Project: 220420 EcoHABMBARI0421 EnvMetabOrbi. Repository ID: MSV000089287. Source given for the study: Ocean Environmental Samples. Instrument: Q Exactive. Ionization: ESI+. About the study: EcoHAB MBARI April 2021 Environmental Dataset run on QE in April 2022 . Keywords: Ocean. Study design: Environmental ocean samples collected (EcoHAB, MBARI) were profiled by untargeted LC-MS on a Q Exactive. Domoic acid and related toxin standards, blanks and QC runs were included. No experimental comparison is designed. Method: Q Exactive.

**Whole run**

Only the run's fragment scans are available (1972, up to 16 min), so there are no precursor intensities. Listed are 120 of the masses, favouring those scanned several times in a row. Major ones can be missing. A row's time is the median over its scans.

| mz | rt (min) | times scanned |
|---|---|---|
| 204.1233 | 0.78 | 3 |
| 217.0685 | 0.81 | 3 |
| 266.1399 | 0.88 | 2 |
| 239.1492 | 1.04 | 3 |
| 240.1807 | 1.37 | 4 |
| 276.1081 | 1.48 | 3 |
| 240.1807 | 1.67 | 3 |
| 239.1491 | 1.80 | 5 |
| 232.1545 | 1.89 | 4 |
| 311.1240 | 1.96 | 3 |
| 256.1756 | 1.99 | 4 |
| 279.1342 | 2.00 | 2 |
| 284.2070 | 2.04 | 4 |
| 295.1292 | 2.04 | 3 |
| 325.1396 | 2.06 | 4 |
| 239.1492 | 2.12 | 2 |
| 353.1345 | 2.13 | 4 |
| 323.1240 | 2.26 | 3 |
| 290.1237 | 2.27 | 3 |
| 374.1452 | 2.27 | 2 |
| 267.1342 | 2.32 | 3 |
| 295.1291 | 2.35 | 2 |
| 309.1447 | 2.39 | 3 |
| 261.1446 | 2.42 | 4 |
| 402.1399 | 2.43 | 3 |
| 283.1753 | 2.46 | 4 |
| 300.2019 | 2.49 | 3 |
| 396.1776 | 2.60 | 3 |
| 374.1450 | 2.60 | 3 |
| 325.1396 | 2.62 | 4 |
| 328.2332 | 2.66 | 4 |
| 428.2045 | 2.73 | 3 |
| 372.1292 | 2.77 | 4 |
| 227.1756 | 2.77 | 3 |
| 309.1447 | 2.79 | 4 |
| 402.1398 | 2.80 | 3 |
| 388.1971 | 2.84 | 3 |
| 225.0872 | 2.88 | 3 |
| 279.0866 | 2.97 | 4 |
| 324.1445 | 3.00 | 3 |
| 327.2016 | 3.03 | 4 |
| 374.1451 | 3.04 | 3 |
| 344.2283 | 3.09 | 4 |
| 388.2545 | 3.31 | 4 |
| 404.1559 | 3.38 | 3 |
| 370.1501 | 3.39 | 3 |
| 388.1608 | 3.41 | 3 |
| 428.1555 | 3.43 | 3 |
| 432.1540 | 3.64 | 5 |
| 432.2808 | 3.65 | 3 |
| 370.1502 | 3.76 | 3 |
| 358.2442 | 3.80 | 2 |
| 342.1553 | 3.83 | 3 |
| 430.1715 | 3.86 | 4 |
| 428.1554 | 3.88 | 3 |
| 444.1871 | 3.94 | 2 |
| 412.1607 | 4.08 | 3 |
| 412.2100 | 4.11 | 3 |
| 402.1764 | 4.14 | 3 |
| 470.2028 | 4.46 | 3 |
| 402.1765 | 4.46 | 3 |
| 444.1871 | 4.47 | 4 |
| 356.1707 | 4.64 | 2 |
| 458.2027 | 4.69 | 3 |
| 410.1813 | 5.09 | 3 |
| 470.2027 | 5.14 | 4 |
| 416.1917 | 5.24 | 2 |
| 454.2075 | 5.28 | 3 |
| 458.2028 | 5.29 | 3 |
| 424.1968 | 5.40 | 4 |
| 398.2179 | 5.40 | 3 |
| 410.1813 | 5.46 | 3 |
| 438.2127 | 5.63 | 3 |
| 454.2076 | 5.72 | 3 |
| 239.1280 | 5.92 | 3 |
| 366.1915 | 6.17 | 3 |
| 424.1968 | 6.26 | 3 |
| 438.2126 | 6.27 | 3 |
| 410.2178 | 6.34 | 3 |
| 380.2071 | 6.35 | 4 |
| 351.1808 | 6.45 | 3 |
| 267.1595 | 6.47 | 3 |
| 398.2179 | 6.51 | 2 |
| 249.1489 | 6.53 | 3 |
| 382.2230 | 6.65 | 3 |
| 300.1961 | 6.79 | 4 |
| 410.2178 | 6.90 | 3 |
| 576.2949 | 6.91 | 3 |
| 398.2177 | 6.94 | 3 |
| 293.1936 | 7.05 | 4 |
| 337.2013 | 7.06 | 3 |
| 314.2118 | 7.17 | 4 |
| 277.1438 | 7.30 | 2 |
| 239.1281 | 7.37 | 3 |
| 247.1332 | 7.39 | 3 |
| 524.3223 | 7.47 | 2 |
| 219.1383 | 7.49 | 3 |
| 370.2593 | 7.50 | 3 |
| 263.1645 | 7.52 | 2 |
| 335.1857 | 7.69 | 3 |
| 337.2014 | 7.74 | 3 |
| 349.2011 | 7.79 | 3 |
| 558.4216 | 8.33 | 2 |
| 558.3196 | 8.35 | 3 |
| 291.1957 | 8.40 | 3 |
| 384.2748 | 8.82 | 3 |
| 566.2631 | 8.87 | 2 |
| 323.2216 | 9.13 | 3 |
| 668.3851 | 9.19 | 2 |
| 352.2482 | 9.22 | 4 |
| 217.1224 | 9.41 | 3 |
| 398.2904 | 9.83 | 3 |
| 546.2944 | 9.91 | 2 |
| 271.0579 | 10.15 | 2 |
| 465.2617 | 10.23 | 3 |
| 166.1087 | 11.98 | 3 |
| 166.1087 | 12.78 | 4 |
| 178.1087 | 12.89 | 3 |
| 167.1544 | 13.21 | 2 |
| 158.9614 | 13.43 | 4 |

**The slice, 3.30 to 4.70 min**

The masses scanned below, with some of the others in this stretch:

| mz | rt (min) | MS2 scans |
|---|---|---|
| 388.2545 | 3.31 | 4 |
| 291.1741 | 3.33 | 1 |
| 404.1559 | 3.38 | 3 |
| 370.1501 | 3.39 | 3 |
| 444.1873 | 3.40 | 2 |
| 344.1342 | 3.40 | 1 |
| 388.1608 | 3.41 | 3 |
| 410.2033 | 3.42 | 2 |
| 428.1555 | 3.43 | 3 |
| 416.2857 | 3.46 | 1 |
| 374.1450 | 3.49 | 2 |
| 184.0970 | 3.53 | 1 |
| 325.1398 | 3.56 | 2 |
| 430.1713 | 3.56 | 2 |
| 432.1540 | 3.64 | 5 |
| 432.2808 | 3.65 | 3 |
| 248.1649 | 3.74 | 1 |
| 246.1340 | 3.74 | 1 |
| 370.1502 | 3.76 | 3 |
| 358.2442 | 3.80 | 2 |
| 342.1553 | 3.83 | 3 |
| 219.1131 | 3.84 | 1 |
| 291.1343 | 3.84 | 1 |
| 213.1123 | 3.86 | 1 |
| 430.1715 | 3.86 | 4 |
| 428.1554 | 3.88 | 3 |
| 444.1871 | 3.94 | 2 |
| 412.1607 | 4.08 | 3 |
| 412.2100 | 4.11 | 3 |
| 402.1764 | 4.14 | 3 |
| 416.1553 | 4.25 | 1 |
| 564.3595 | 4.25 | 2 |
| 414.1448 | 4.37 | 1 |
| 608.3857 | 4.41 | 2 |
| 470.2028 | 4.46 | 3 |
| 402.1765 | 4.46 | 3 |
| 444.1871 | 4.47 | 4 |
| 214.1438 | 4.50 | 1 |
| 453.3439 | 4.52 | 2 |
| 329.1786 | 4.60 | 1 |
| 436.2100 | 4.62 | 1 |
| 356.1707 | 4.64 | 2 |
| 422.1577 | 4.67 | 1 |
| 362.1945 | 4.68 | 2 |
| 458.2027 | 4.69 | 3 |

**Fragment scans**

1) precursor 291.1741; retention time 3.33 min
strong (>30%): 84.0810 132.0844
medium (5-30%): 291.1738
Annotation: C13H27N2O3S+; most likely C13H26N2O3S as [M+H]+. No structure assigned. Class: Carboxylic acids and derivatives.
Assigned peaks: 291.1738: precursor | 132.0844: C6H14NS+ | 84.0810: C5H10N+

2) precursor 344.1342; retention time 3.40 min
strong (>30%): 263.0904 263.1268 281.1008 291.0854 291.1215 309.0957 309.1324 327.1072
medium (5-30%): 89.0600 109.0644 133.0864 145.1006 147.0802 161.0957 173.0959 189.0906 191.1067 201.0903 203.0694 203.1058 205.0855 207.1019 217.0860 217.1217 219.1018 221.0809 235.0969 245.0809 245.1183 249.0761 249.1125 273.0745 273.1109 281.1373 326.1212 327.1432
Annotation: Ion formula C15H22NO8+; adduct and structure open. A better scan would help confirm this.

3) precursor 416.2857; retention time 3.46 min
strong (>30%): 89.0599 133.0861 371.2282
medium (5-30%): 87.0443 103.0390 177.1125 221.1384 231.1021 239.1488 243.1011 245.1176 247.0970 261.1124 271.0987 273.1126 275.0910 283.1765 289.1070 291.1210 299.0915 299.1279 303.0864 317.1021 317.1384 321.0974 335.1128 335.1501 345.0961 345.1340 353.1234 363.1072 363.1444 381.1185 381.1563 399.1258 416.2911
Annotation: C18H42NO9+; most likely C18H38O9 as [M+NH4]+. No structure assigned.
Assigned peaks: 371.2282: C16H35O9+ (C2H7N lost) | 283.1765: C12H27O7+ | 239.1488: C10H23O6+ | 221.1384: C10H21O5+ | 177.1125: C8H17O4+ | 133.0861: C6H13O3+ | 103.0390: C4H7O3+ | 89.0599: C4H9O2+ | 87.0443: C4H7O2+

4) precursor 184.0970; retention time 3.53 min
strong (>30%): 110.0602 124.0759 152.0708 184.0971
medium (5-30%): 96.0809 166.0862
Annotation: C9H14NO3+; most likely C9H13NO3 as [M+H]+. No structure assigned.
Assigned peaks: 184.0971: precursor | 166.0862: C9H12NO2+ (H2O lost) | 152.0708: C8H10NO2+ (CH4O lost) | 124.0759: C7H10NO+ (C2H4O2 lost) | 110.0602: C6H8NO+ (C3H6O2 lost) | 96.0809: C6H10N+ (C3H4O3 lost)

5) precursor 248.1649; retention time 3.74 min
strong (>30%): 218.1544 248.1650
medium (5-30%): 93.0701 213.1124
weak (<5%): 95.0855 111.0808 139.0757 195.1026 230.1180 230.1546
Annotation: C15H22NO2+; most likely C15H21NO2 as [M+H]+. No structure assigned.
Assigned peaks: 248.1650: precursor | 230.1546: C15H20NO+ (H2O lost) | 218.1544: C14H20NO+ (CH2O lost) | 139.0757: C8H11O2+ | 111.0808: C7H11O+ | 95.0855: C7H11+ | 93.0701: C7H9+

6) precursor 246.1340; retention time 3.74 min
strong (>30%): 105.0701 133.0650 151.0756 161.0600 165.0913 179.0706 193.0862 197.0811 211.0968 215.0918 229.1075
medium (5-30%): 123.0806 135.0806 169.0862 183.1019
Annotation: Ion formula C11H20NO5+; adduct and structure open.
Assigned peaks: 229.1075: C11H17O5+ (NH3 lost) | 215.0918: C10H15O5+ (CH5N lost) | 211.0968: C11H15O4+ (H2O + NH3 lost) | 197.0811: C10H13O4+ | 193.0862: C11H13O3+ (2 H2O + NH3 lost) | 183.1019: C10H15O3+ (CH5NO2 lost) | 179.0706: C10H11O3+ | 169.0862: C9H13O3+ (C2H7NO2 lost) | 165.0913: C10H13O2+ | 161.0600: C10H9O2+ | 151.0756: C9H11O2+ | 135.0806: C9H11O+ | 133.0650: C9H9O+ | 123.0806: C8H11O+ | 105.0701: C8H9+

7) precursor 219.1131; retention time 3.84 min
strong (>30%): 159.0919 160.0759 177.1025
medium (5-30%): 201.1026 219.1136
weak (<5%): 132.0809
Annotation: C12H15N2O2+; most likely C12H14N2O2 as [M+H]+. No structure assigned. Class: Indoles and derivatives.
Assigned peaks: 219.1136: precursor | 201.1026: C12H13N2O+ (H2O lost) | 177.1025: C10H13N2O+ (C2H2O lost) | 160.0759: C10H10NO+ (C2H5NO lost) | 159.0919: C10H11N2+ (C2H4O2 lost) | 132.0809: C9H10N+ (C3H5NO2 lost)
Candidates for C12H14N2O2 [M+H]+, with the chance of each: N-Acetylserotonin, CC(=O)NCCc1c[nH]c2ccc(O)cc12, p=0.11 | 3a-acetoxyl-1,2,3,3a,8,8a-hexahydropyrrolo-[2,3-b]indol, CC(=O)OC12CCNC1Nc1ccccc12, p=0.03 | not listed, p=0.86

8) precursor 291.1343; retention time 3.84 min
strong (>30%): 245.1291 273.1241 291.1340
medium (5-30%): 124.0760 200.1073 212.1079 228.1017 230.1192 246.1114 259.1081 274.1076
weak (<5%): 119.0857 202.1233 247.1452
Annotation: Ion formula C15H19N2O4+; adduct and structure open.
Assigned peaks: 291.1340: precursor | 274.1076: C15H16NO4+ (NH3 lost) | 273.1241: C15H17N2O3+ (H2O lost) | 259.1081: C14H15N2O3+ (CH4O lost) | 247.1452: C14H19N2O2+ (CO2 lost) | 245.1291: C14H17N2O2+ (CH2O2 lost) | 228.1017: C14H14NO2+ (CH5NO2 lost) | 212.1079: C14H14NO+ (CH5NO3 lost) | 202.1233: C13H16NO+ (C2H3NO3 lost) | 200.1073: C13H14NO+ (C2H5NO3 lost) | 124.0760: C7H10NO+ | 119.0857: C9H11+

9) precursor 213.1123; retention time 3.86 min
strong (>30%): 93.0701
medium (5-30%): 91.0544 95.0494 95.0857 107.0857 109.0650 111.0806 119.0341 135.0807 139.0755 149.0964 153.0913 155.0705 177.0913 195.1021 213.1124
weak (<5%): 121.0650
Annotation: Ion formula C11H17O4+; adduct and structure open.
Assigned peaks: 213.1124: precursor | 195.1021: C11H15O3+ (H2O lost) | 177.0913: C11H13O2+ (2 H2O lost) | 155.0705: C8H11O3+ (C3H6O lost) | 153.0913: C9H13O2+ (C2H4O2 lost) | 149.0964: C10H13O+ (CH2O2 + H2O lost) | 139.0755: C8H11O2+ (C3H6O2 lost) | 135.0807: C9H11O+ (C2H6O3 lost) | 121.0650: C8H9O+ (C3H8O3 lost) | 119.0341: C4H7O4+ (C7H10 lost) | 111.0806: C7H11O+ | 109.0650: C7H9O+ | 107.0857: C8H11+ | 95.0857: C7H11+ | 95.0494: C6H7O+ | 93.0701: C7H9+ | 91.0544: C7H7+

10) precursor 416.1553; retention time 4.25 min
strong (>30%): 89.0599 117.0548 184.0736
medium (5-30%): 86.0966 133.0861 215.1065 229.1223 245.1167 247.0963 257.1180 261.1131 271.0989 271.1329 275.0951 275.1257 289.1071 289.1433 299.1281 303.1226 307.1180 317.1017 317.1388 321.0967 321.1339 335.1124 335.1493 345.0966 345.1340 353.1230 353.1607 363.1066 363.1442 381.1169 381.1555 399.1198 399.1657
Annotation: Ranked ion formulas (unconfirmed): C18H26NO10+ 0.60. Assuming C18H26NO10+: fragments: 353.1230 C17H21O8+, 345.0966 C18H17O7+, 335.1124 C17H19O7+, 321.1339 C17H21O6+, 321.0967 C16H17O7+, 317.1017 C17H17O6+, 307.1180 C16H19O6+, 303.1226 C17H19O5+, 289.1433 C17H21O4+, 289.1071 C16H17O5+, 271.1329 C17H19O3+, 261.1131 C15H17O4+, 257.1180 C16H17O3+, 247.0963 C14H15O4+, 245.1167 C15H17O3+, 229.1223 C15H17O2+, 215.1065 C14H15O2+, 133.0861 C6H13O3+, 117.0548 C5H9O3+, 89.0599 C4H9O2+.

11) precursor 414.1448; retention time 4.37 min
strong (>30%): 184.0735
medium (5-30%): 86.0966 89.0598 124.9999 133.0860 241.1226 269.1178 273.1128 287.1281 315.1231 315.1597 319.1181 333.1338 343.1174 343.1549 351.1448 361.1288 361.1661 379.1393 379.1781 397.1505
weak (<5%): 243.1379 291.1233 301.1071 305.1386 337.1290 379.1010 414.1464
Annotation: Fragments with one fitting formula: 133.0860 C6H13O3+, 89.0598 C4H9O2+, 86.0966 C5H12N+.

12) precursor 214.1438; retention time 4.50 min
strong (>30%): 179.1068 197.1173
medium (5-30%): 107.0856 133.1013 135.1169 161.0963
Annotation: Likely Loliolide, CC1(C)CC(O)CC2(C)OC(=O)C=C12 (C11H16O3, [M+NH4]+).
Assigned peaks: 197.1173: C11H17O3+ (NH3 lost) | 179.1068: C11H15O2+ (H2O + NH3 lost) | 161.0963: C11H13O+ (2 H2O + NH3 lost) | 135.1169: C10H15+ (CH5NO3 lost) | 133.1013: C10H13+ | 107.0856: C8H11+
Candidates for C11H16O3 [M+NH4]+, with the chance of each: Loliolide, CC1(C)CC(O)CC2(C)OC(=O)C=C12, p=0.77 | 8-hydroxy-5,5-dimethyl-4-oxatricyclo[5.2.1.02,6]decan-3-one, CC1(C)OC(=O)C2C3CC(O)C(C3)C21, p=0.07 | not listed, p=0.16

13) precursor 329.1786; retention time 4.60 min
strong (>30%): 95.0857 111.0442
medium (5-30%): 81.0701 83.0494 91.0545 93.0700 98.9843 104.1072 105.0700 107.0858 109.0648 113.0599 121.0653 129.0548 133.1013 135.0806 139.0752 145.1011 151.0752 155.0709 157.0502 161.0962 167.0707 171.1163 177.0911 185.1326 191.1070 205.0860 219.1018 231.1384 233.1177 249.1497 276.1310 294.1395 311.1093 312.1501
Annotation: Ranked ion formulas (unconfirmed): C17H29O4S+ 0.76. Assuming C17H29O4S+: fragments: 249.1497 C15H21O3+, 233.1177 C14H17O3+, 231.1384 C15H19O2+, 191.1070 C12H15O2+, 185.1326 C14H17+, 177.0911 C11H13O2+, 171.1163 C13H15+, 167.0707 C9H11O3+, 161.0962 C11H13O+, 157.0502 C7H9O4+, 155.0709 C8H11O3+, 151.0752 C9H11O2+, 145.1011 C11H13+, 139.0752 C8H11O2+, 135.0806 C9H11O+, 133.1013 C10H13+, 129.0548 C6H9O3+, 121.0653 C8H9O+, 113.0599 C6H9O2+, 111.0442 C6H7O2+, 109.0648 C7H9O+, 107.0858 C8H11+, 105.0700 C8H9+, 95.0857 C7H11+, 93.0700 C7H9+, 91.0545 C7H7+, 83.0494 C5H7O+, 81.0701 C6H9+.

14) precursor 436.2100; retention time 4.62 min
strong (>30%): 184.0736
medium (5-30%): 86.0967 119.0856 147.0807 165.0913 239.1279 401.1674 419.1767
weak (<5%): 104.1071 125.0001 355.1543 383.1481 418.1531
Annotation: Ranked ion formulas (unconfirmed): C19H35NO8P+ 0.81; C24H31NNaO5+ 0.09. The first would be C19H34NO8P as [M+H]+. Assuming C19H35NO8P+: fragment formulas: 239.1279 C13H19O4+, 184.0736 C5H15NO4P+, 165.0913 C10H13O2+, 147.0807 C10H11O+, 125.0001 C2H6O4P+, 119.0856 C9H11+, 104.1071 C5H14NO+, 86.0967 C5H12N+.

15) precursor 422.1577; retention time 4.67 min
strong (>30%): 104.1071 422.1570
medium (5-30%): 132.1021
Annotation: Tentative composition C19H29KNO7+. Another ion of the same compound would help confirm this.
Assigned peaks: 422.1570: precursor | 132.1021: C6H14NO2+ | 104.1071: C5H14NO+

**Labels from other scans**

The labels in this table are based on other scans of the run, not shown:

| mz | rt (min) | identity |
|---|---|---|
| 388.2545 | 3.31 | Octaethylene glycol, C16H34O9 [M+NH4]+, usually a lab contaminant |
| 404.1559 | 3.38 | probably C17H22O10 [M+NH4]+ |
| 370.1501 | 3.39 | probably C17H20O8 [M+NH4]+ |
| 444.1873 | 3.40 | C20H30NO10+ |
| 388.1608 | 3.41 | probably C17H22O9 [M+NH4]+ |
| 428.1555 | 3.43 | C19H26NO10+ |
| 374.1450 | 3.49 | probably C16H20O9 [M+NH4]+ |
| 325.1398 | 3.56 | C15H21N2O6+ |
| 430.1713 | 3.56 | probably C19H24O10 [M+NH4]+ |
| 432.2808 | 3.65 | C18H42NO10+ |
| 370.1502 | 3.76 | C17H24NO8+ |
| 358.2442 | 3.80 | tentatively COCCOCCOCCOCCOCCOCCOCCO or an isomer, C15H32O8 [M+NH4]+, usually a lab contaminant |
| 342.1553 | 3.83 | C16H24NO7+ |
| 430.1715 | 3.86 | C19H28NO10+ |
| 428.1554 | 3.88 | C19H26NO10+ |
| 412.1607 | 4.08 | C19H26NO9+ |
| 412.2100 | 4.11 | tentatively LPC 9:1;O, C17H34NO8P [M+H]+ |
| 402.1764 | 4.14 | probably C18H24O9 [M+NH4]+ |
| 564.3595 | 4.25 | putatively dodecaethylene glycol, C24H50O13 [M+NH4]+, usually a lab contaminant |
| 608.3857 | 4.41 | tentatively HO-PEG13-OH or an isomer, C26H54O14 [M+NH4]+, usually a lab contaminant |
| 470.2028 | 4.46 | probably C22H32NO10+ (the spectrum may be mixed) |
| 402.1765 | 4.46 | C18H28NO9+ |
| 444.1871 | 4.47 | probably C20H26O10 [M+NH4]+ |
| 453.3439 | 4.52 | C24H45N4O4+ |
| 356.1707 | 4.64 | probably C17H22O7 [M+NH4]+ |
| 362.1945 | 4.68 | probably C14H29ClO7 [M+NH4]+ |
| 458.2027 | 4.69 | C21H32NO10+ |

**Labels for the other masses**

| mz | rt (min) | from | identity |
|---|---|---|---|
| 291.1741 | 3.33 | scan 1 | probably C13H26N2O3S [M+H]+ |
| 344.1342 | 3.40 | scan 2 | probably C15H22NO8+ |
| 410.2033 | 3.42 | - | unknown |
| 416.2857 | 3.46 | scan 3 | probably C18H38O9 [M+NH4]+ |
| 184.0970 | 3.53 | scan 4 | probably C9H13NO3 [M+H]+ |
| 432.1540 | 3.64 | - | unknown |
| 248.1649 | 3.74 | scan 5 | probably C15H21NO2 [M+H]+ |
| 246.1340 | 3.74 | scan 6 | C11H20NO5+ |
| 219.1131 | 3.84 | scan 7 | probably C12H14N2O2 [M+H]+ |
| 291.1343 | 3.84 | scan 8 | C15H19N2O4+ |
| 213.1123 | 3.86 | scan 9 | C11H17O4+ |
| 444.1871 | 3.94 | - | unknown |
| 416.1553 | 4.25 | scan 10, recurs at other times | unknown (perhaps background, or a peak's tail) |
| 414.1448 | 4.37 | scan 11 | unknown |
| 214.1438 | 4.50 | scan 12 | likely Loliolide, C11H16O3 [M+NH4]+ |
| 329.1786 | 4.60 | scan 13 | unknown |
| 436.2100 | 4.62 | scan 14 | unknown |
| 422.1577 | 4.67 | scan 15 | tentatively C19H29KNO7+ |